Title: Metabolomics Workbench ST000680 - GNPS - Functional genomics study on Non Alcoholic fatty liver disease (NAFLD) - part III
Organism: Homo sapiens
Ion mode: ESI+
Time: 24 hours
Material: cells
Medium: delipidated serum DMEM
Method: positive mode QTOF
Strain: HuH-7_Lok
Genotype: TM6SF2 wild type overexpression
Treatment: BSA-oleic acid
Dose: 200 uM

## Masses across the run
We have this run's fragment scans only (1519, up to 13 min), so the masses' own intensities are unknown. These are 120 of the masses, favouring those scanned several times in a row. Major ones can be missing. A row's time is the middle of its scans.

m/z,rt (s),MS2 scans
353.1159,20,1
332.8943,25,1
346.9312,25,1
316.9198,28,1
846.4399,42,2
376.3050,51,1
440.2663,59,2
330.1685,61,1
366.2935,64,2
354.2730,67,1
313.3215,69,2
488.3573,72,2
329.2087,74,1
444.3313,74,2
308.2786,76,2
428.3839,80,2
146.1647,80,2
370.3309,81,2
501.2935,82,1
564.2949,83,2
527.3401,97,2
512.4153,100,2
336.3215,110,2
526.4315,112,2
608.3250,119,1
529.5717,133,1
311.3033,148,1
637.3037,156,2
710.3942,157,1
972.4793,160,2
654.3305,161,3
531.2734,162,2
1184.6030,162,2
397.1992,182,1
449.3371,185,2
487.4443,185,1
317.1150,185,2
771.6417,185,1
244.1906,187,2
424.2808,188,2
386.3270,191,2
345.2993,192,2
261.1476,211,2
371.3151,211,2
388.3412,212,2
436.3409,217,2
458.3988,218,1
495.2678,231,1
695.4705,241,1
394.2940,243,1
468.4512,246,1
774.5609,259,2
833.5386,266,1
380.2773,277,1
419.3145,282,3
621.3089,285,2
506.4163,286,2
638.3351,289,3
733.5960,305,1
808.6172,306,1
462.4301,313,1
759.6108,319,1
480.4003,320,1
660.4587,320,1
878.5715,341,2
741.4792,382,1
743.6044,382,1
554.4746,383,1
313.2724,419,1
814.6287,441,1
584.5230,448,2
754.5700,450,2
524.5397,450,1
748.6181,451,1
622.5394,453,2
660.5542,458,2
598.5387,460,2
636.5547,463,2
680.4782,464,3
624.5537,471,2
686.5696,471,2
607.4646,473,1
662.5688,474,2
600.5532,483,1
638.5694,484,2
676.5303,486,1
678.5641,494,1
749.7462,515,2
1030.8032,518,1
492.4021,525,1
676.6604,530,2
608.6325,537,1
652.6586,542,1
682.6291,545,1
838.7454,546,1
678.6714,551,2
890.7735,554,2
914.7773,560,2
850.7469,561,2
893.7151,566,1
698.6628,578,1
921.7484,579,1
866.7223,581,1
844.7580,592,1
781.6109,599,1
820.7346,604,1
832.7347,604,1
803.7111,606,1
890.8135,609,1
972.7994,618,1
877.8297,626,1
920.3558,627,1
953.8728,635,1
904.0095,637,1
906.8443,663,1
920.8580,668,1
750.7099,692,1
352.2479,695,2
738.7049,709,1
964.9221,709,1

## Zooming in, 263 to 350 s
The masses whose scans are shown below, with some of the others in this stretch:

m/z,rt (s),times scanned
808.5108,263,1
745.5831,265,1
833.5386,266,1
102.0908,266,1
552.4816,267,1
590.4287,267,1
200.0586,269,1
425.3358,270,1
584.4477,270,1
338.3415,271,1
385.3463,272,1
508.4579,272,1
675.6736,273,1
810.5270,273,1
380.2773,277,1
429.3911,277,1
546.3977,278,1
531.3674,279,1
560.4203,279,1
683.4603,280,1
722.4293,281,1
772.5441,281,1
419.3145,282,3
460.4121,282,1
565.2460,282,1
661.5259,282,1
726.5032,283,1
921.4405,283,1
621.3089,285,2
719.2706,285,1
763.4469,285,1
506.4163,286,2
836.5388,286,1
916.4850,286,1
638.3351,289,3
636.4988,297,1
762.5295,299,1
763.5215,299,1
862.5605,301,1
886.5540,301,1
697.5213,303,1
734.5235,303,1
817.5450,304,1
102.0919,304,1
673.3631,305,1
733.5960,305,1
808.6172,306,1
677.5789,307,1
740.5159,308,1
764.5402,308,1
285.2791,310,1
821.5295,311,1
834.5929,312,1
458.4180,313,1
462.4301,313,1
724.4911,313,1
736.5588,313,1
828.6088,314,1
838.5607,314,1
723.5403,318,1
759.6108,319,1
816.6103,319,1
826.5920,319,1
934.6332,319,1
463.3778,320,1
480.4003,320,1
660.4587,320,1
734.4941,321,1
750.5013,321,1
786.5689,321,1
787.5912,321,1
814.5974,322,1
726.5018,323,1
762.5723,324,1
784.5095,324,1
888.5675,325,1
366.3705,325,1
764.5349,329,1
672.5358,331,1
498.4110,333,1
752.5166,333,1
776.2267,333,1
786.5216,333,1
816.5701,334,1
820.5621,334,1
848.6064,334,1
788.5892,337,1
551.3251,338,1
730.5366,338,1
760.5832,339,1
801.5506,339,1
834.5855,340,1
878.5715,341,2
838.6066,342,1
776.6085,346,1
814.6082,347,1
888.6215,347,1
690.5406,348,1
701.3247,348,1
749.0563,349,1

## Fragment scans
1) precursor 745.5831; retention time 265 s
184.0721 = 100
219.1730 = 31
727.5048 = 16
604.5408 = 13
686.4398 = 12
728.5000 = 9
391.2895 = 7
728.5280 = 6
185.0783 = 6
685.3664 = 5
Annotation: Ranked ion formulas (unconfirmed): C41H82N2O7P+ 0.15. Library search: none.

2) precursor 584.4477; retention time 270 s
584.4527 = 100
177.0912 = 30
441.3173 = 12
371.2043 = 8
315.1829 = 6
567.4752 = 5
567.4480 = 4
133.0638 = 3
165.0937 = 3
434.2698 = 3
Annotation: Ion formula C33H62NO7+; adduct and structure open. (p = 0.96).
Peaks:
  133.0638 C9H9O+
  177.0912 C11H13O2+
  315.1829 C19H25NO3+•
  371.2043 C19H31O7+
  567.4480 C33H61NO6+•
  584.4527 C33H62NO7+ (precursor)

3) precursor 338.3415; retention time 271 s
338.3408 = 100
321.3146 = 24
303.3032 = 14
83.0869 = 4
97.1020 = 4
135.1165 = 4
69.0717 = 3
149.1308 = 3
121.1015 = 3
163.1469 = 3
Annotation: Ion formula C22H44NO+; adduct and structure open. (p = 1.00).
Peaks:
  97.1020 C7H13+
  121.1015 C9H13+
  135.1165 C10H15+
  303.3032 C22H39+ (loss of H2O + NH3)
  321.3146 C22H41O+ (loss of NH3)
  338.3408 C22H44NO+ (precursor)

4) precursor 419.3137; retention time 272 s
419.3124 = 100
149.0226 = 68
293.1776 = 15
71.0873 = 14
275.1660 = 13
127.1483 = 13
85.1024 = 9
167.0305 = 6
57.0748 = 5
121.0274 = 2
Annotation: Best ion formula, uncertain: C26H43O4+. This spectrum alone may not be enough to confirm it. (p = 0.76).
Ranked candidates for C26H42O4 [M+H]+:
  Diisononyl phthalate, CC(C)CCCCCCOC(=O)c1ccccc1C(=O)OCCCCCCC(C)C (0.22)
  Maxacalcitol, C=C1C(=CC=C2CCCC3(C)C2CCC3C(C)OCCC(C)(C)O)CC(O)CC1O (0.17)
  Bis(3,5,5-trimethylhexyl) phthalate, CC(CCOC(=O)c1ccccc1C(=O)OCCC(C)CC(C)(C)C)CC(C)(C)C (0.06)
  Dinonyl phthalate, CCCCCCCCCOC(=O)c1ccccc1C(=O)OCCCCCCCCC (0.05)
  CC(C)CCCCCCCOC(=O)c1ccccc1C(=O)OCCCCCC(C)C (0.03)
  other (0.47)
Peaks:
  127.1483 C9H19+
  149.0226 C8H5O3+
  275.1660 C17H23O3+
  419.3124 C26H43O4+ (precursor)

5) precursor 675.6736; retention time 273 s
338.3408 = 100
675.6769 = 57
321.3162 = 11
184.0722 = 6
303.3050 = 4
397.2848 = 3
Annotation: Ion formula C44H87N2O2+; adduct and structure open. (p = 0.98).
Peaks:
  303.3050 C22H39+
  321.3162 C22H41O+
  338.3408 C22H44NO+
  675.6769 C44H87N2O2+ (precursor)

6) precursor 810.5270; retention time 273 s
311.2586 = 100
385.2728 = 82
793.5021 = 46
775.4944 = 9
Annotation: Ion C44H77NO10P+, likely [M+NH4]+ of C44H73O10P; structure open. (p = 0.98).
Peaks:
  311.2586 C19H35O3+
  775.4944 C44H72O9P+ (loss of H2O + NH3)
  793.5021 C44H74O10P+ (loss of NH3)

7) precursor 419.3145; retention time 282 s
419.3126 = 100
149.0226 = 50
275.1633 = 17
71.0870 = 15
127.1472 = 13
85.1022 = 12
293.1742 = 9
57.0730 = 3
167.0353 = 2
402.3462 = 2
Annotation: Likely Diisononyl phthalate, CC(C)CCCCCCOC(=O)c1ccccc1C(=O)OCCCCCCC(C)C or a close isomer (C26H42O4, [M+H]+). (p = 0.76).
Peaks:
  85.1022 C6H13+
  127.1472 C9H19+
  149.0226 C8H5O3+
  275.1633 C17H23O3+
  293.1742 C17H25O4+
  419.3126 C26H43O4+ (precursor)

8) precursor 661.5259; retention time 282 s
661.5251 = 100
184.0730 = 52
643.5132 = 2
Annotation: Ion C36H74N2O6P+, likely [M+H]+ of C36H73N2O6P; structure open. (p = 0.99).
Peaks:
  184.0730 C5H15NO4P+
  661.5251 C36H74N2O6P+ (precursor)

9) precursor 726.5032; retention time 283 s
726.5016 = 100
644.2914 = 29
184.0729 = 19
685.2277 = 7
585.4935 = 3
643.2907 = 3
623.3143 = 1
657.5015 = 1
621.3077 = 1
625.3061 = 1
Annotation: [M+H]+ of PC 32:4, C40H72NO8P (rule-based lipid annotation).
Peaks:
  184.0729 C5H15NO4P+
  726.5016 C40H73NO8P+ (precursor)

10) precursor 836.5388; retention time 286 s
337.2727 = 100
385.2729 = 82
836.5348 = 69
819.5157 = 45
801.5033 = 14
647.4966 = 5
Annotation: Losses from the precursor: NH3 to 819.5157, H2O + NH3 to 801.5033. No confident formula. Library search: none.

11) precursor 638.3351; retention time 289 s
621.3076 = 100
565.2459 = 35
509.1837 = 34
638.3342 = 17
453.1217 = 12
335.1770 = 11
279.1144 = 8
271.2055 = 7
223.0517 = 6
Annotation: Best ion formula, uncertain: C33H54NO7P2+. (p = 0.59).
Ranked candidates for C33H50O7P2 [M+NH4]+:
  CC(C)(C)c1ccc(OP2OCC3(CO2)COP(=O)(Oc2ccc(C(C)(C)C)cc2C(C)(C)C)OC3)c(C(C)(C)C)c1 (0.39)
  other (0.61)
Peaks:
  223.0517 C11H12O3P+
  271.2055 C19H27O+
  279.1144 C15H20O3P+
  335.1770 C19H28O3P+
  453.1217 C21H27O7P2+
  509.1837 C25H35O7P2+
  565.2459 C29H43O7P2+ (loss of C4H11N)
  621.3076 C33H51O7P2+ (loss of NH3)
  638.3342 C33H54NO7P2+ (precursor)

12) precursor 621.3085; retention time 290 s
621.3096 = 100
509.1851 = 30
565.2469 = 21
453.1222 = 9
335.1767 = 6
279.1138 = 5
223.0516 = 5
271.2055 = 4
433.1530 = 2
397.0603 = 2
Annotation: Ion C33H51O7P2+, likely [M+H]+ of C33H50O7P2; structure open. (p = 0.94).
Peaks:
  223.0516 C11H12O3P+
  271.2055 C19H27O+
  397.0603 C17H19O7P2+
  433.1530 C19H31O7P2+
  453.1222 C21H27O7P2+
  509.1851 C25H35O7P2+
  565.2469 C29H43O7P2+ (loss of C4H8)
  621.3096 C33H51O7P2+ (precursor)

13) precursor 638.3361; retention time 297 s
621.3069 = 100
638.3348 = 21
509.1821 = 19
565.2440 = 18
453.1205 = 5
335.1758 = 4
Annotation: Comes out with scan 12, and together they fit one molecule, C33H50O7P2, as [M+H]+ there and [M+NH4]+ here. So this ion is probably C33H54NO7P2+.
Ranked candidates for C33H50O7P2 [M+NH4]+:
  CC(C)(C)c1ccc(OP2OCC3(CO2)COP(=O)(Oc2ccc(C(C)(C)C)cc2C(C)(C)C)OC3)c(C(C)(C)C)c1 (0.39)
  other (0.61)
Peaks:
  453.1205 C21H27O7P2+
  509.1821 C25H35O7P2+
  621.3069 C33H51O7P2+ (loss of NH3)
  638.3348 C33H54NO7P2+ (precursor)

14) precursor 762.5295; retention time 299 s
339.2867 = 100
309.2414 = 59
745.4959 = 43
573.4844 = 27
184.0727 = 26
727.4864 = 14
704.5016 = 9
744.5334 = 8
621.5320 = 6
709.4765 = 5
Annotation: Ion formula C40H77NO10P+; adduct and structure open.

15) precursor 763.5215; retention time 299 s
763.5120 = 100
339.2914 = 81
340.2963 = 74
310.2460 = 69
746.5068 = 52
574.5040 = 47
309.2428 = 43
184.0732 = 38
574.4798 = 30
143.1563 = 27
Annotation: Tentatively the lipid PS 33:2 (C39H72NO10P, [M+NH4]+). (p = 0.58).
Peaks:
  184.0732 C5H15NO4P+
  309.2428 C19H33O3+
  574.5040 C33H68NO6+

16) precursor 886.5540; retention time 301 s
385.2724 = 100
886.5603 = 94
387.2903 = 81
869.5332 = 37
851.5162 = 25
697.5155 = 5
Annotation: Ion C50H81NO10P+, likely [M+NH4]+ of C50H77O10P; structure open. (p = 0.98).
Peaks:
  387.2903 C25H39O3+
  869.5332 C50H78O10P+ (loss of NH3)
  886.5603 C50H81NO10P+ (precursor)

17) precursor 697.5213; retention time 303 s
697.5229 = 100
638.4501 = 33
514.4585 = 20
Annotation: Lipid SM 32:1;O2 (C37H75N2O6P, [M+Na]+); chains and positions are not fixed. (p = 0.96).
Peaks:
  638.4501 C34H66NNaO6P+ (loss of C3H9N)
  697.5229 C37H75N2NaO6P+ (precursor)

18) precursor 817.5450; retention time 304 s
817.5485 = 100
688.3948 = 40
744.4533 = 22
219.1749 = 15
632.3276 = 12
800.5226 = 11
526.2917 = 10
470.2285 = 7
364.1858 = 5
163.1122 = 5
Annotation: Losses from the precursor: NH3 to 800.5226. Small ions: 163.1122 C11H15O+. No confident formula. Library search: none.

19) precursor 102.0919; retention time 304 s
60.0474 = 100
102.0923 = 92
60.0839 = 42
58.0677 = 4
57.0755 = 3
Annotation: Best ion formula, uncertain: C5H12NO+.

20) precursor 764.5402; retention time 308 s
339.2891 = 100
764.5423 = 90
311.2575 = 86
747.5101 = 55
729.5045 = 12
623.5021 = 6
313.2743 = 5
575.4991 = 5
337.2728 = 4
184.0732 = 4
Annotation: Best ion formula, uncertain: C40H79NO10P+.
Peaks:
  311.2575 C19H35O3+
  313.2743 C19H37O3+
  337.2728 C21H37O3+
  339.2891 C21H39O3+
  623.5021 C34H72O7P+
  729.5045 C40H74O9P+ (loss of H2O + NH3)
  764.5423 C40H79NO10P+ (precursor)

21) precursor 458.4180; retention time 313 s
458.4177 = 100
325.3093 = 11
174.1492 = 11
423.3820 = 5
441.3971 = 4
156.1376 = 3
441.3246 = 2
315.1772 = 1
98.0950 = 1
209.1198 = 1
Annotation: Best ion formula, uncertain: C27H56NO4+. (p = 0.71).
Peaks:
  156.1376 C9H18NO+
  174.1492 C9H20NO2+
  325.3093 C21H41O2+
  423.3820 C27H51O3+ (loss of H2O + NH3)
  458.4177 C27H56NO4+ (precursor)

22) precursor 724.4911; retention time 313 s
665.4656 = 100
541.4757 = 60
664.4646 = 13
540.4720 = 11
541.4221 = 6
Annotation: Best ion formula, uncertain: C38H72NNaO8P+.

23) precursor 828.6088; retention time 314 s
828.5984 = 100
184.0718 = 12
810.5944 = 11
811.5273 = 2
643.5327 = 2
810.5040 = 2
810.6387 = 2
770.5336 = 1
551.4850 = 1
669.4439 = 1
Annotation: Tentatively the lipid PC 38:3;O (C46H86NO9P, [M+H]+).

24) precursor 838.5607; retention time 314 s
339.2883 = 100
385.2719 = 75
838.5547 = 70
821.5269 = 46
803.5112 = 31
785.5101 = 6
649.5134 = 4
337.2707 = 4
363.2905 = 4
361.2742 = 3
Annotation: Best ion formula, uncertain: C46H81NO10P+.
Peaks:
  339.2883 C21H39O3+
  785.5101 C46H74O8P+ (loss of 2 H2O + NH3)
  838.5547 C46H81NO10P+ (precursor)

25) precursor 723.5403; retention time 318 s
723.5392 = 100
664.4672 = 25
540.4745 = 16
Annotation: Ion C39H77N2NaO6P+, likely [M+Na]+ of C39H77N2O6P; structure open. (p = 0.97).
Peaks:
  664.4672 C36H68NNaO6P+ (loss of C3H9N)
  723.5392 C39H77N2NaO6P+ (precursor)

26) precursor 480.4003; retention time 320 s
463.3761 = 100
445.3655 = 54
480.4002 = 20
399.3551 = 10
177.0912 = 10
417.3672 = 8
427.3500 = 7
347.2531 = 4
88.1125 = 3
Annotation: Ion C29H54NO4+, likely [M+NH4]+ of C29H50O4; structure open. (p = 0.97).
Ranked candidates for C29H50O4 [M+NH4]+:
  CC1=C(CCC(C)(O)CCCC(C)CCCC(C)CCCC(C)C)C(=O)C2(C)OC2(C)C1=O (0.16)
  Alpha-Tocospiro A, CC(=O)C1(O)C(C)=C(C)C(=O)C12CCC(C)(CCCC(C)CCCC(C)CCCC(C)C)O2 (0.15)
  CC1=C(C)C(=O)C2(CCC(C)(O)CCCC(C)CCCC(C)CCCC(C)C)OC2(C)C1=O (0.10)
  CC1=C2CCC(C)(CCCC(C)CCCC(C)CCCC(C)C)OC23OC3(C)C(C)(O)C1=O (0.07)
  CC(=O)C12OC(C)(CCCC(C)CCCC(C)CCCC(C)C)CCC1(O)C(=O)C(C)=C2C (0.05)
  other (0.47)
Peaks:
  177.0912 C11H13O2+
  445.3655 C29H49O3+ (loss of H2O + NH3)
  463.3761 C29H51O4+ (loss of NH3)
  480.4002 C29H54NO4+ (precursor)

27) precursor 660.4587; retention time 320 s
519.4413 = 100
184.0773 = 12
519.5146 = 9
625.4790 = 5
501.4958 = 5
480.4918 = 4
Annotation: Formula only (level 4): ion C35H67NO8P+; adduct uncertain.
Peaks:
  519.4413 C33H59O4+

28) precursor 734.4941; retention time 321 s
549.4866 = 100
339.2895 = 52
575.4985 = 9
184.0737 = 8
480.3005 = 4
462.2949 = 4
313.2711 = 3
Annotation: PS 32:1, C38H72NO10P, [M+H]+; phosphatidylserine by its class-specific fragments.
Peaks:
  339.2895 C21H39O3+
  462.2949 C23H45NO6P+
  549.4866 C35H65O4+

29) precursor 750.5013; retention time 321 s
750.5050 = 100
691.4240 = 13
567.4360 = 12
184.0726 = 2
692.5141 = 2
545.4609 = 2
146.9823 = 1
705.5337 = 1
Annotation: Ion formula C40H74NNaO8P+; adduct and structure open. (p = 0.98).
Peaks:
  146.9823 C2H5NaO4P+
  545.4609 C38H59NO+•
  750.5050 C40H74NNaO8P+ (precursor)

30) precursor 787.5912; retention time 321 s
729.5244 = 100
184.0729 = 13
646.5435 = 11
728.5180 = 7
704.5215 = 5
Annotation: Best ion formula, uncertain: C43H84N2O8P+. Another ion of the same compound would help confirm this.

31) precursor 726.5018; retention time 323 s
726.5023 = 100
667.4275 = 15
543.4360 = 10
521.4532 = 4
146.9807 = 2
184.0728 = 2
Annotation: Lipid PC 30:1 (C38H74NO8P, [M+Na]+); chains and positions are not fixed. (p = 0.98).
Peaks:
  146.9807 C2H5NaO4P+
  667.4275 C35H65NaO8P+ (loss of C3H9N)
  726.5023 C38H74NNaO8P+ (precursor)

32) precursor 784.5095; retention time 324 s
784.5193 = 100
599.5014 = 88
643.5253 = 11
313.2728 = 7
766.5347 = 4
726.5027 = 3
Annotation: [M+H]+ of PS 36:4, C42H74NO10P (rule-based lipid annotation). Only the total of carbons and double bonds is known.
Peaks:
  313.2728 C19H37O3+
  599.5014 C39H67O4+
  643.5253 C41H72O3P+
  784.5193 C42H75NO10P+ (precursor)

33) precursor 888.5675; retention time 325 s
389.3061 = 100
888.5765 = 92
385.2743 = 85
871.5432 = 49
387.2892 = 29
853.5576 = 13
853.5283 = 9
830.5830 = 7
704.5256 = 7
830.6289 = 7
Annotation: Best ion formula, uncertain: C50H83NO10P+.
Peaks:
  385.2743 C25H37O3+
  387.2892 C25H39O3+
  389.3061 C25H41O3+
  853.5576 C50H80NO8P+•
  871.5432 C50H80O10P+ (loss of NH3)
  888.5765 C50H83NO10P+ (precursor)

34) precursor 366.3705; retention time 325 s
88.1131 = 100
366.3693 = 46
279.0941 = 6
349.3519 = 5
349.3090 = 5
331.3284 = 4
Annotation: Small ions: 88.1131 C5H14N+. Ranked ion formulas (unconfirmed): C24H48NO+ 0.55. Top candidate: [M+H]+ of C24H47NO. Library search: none.

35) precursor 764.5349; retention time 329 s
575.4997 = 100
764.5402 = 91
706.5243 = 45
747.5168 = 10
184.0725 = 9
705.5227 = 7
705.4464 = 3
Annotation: Ion C40H79NO10P+, likely [M+NH4]+ of C40H75O10P; structure open. (p = 0.92).
Peaks:
  184.0725 C5H15NO4P+
  575.4997 C37H67O4+
  747.5168 C40H76O10P+ (loss of NH3)
  764.5402 C40H79NO10P+ (precursor)

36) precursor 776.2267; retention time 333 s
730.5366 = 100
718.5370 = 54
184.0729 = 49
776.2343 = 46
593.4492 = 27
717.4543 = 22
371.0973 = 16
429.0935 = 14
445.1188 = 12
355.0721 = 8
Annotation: Likely siloxane background ion. This scan alone may not settle the call. (p = 0.92)

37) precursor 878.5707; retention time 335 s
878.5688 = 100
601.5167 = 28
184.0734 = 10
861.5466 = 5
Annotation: Ion formula C45H85NO13P+; adduct and structure open. (p = 0.95).
Peaks:
  184.0734 C5H15NO4P+
  601.5167 C39H69O4+
  861.5466 C45H82O13P+ (loss of NH3)
  878.5688 C45H85NO13P+ (precursor)

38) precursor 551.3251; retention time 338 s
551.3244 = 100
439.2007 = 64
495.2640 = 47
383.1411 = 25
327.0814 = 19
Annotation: Tentatively bis(2,4-ditert-butylphenyl) phenyl phosphate, CC(C)(C)c1ccc(OP(=O)(Oc2ccccc2)Oc2ccc(C(C)(C)C)cc2C(C)(C)C)c(C(C)(C)C)c1 (C34H47O4P, [M+H]+). (p = 0.55).
Ranked candidates for C34H47O4P [M+H]+:
  bis(2,4-ditert-butylphenyl) phenyl phosphate, CC(C)(C)c1ccc(OP(=O)(Oc2ccccc2)Oc2ccc(C(C)(C)C)cc2C(C)(C)C)c(C(C)(C)C)c1 (0.55)
  other (0.45)
Peaks:
  383.1411 C22H24O4P+
  439.2007 C26H32O4P+
  495.2640 C30H40O4P+ (loss of C4H8)
  551.3244 C34H48O4P+ (precursor)

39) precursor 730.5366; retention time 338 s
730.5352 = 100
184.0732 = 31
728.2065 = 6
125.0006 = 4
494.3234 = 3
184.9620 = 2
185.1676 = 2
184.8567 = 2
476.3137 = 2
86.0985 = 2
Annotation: Fragments are those of a phosphatidylcholine. Mass fits PC 32:2, C40H76NO8P, as [M+H]+.
Peaks:
  125.0006 C2H6O4P+
  184.0732 C5H15NO4P+
  476.3137 C24H47NO6P+
  494.3234 C24H49NO7P+
  730.5352 C40H77NO8P+ (precursor)

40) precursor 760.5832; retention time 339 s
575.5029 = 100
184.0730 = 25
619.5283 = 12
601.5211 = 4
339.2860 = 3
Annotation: Likely the lipid PC 34:1 (C42H82NO8P, [M+H]+). (p = 0.80).
Peaks:
  184.0730 C5H15NO4P+
  575.5029 C37H67O4+
  619.5283 C39H71O5+

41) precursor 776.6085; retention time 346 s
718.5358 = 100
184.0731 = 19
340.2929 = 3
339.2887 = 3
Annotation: Lipid PC 35:0 (C43H86NO8P, [M+H]+); chains and positions are not fixed. (p = 0.96).
Peaks:
  184.0731 C5H15NO4P+
  718.5358 C39H77NO8P+ (loss of C4H10)

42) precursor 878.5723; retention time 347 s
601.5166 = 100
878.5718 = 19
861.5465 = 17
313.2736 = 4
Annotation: Ion C45H85NO13P+, likely [M+NH4]+ of C45H81O13P; structure open. (p = 1.00).
Peaks:
  601.5166 C39H69O4+
  861.5465 C45H82O13P+ (loss of NH3)
  878.5718 C45H85NO13P+ (precursor)

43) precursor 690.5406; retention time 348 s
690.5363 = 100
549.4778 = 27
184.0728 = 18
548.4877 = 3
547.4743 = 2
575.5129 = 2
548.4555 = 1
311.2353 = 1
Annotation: [M+H]+ of PC O-30:1, C38H76NO7P (rule-based lipid annotation). Only the total of carbons and double bonds is known.
Peaks:
  184.0728 C5H15NO4P+
  547.4743 C35H63O4+
  690.5363 C38H77NO7P+ (precursor)

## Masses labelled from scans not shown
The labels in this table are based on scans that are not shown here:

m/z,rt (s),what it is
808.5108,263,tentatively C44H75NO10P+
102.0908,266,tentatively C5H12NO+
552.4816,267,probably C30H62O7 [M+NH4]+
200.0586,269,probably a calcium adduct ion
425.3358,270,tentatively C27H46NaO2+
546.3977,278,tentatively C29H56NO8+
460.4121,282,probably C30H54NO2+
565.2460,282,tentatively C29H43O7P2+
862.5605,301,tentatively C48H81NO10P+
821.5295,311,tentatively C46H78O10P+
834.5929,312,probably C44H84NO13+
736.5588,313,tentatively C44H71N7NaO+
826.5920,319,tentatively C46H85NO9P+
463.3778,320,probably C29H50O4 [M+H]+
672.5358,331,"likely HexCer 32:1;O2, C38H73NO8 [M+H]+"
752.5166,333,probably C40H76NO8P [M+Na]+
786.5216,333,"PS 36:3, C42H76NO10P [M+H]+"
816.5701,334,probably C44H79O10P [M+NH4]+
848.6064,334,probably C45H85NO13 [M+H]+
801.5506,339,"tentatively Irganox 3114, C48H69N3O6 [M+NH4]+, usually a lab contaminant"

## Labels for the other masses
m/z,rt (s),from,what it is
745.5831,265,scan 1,unassigned
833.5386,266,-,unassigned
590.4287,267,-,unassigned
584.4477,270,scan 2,C33H62NO7+
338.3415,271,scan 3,C22H44NO+
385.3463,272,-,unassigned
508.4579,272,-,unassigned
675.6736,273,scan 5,C44H87N2O2+
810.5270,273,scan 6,probably C44H73O10P [M+NH4]+
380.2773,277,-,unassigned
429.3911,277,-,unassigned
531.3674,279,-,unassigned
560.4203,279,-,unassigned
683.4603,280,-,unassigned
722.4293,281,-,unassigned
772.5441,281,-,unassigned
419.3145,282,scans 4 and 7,"likely Diisononyl phthalate or an isomer, C26H42O4 [M+H]+, usually a lab contaminant"
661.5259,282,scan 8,probably C36H73N2O6P [M+H]+
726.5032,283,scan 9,"PC 32:4, C40H72NO8P [M+H]+"
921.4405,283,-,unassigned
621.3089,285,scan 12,probably C33H50O7P2 [M+H]+
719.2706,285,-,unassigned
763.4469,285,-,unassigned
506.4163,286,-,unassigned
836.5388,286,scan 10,unassigned
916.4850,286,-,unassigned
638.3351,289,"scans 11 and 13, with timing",probably [M+NH4]+ of the molecule that gives 621.3089 (C33H50O7P2)
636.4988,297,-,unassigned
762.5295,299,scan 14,probably C40H77NO10P+
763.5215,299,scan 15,"tentatively PS 33:2, C39H72NO10P [M+NH4]+"
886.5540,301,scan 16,probably C50H77O10P [M+NH4]+
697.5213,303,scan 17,"SM 32:1;O2, C37H75N2O6P [M+Na]+"
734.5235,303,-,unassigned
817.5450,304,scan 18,unassigned
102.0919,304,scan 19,tentatively C5H12NO+
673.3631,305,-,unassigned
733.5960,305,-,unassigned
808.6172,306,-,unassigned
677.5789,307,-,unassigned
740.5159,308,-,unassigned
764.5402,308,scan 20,tentatively C40H79NO10P+
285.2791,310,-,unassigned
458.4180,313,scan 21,tentatively C27H56NO4+
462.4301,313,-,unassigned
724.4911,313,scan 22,tentatively C38H72NNaO8P+
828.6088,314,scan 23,"tentatively PC 38:3;O, C46H86NO9P [M+H]+"
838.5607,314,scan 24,tentatively C46H81NO10P+
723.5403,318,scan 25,probably C39H77N2O6P [M+Na]+
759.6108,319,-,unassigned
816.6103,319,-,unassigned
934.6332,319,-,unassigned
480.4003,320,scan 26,probably C29H50O4 [M+NH4]+
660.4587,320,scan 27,C35H67NO8P+
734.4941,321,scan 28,"PS 32:1, C38H72NO10P [M+H]+"
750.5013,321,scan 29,C40H74NNaO8P+
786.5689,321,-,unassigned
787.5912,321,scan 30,tentatively C43H84N2O8P+
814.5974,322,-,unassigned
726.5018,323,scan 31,"PC 30:1, C38H74NO8P [M+Na]+"
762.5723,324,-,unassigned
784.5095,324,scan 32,"PS 36:4, C42H74NO10P [M+H]+"
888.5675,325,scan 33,tentatively C50H83NO10P+
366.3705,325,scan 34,unassigned
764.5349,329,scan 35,probably C40H75O10P [M+NH4]+
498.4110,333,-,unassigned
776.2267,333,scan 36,probably a siloxane background ion
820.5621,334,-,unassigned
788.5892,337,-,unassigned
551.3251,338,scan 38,"tentatively bis(2,4-ditert-butylphenyl) phenyl phosphate, C34H47O4P [M+H]+, usually a lab contaminant"
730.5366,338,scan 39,"PC 32:2, C40H76NO8P [M+H]+"
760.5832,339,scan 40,"likely PC 34:1, C42H82NO8P [M+H]+"
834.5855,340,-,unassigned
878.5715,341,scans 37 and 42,probably C45H81O13P [M+NH4]+
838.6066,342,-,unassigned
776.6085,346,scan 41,"PC 35:0, C43H86NO8P [M+H]+"
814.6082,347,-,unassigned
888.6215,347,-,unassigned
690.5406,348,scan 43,"PC O-30:1, C38H76NO7P [M+H]+"
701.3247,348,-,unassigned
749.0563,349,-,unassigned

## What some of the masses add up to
- At 285 s, 2 masses probably come from one molecule, C33H50O7P2: 621.3089 [M+H]+ and 638.3351 [M+NH4]+.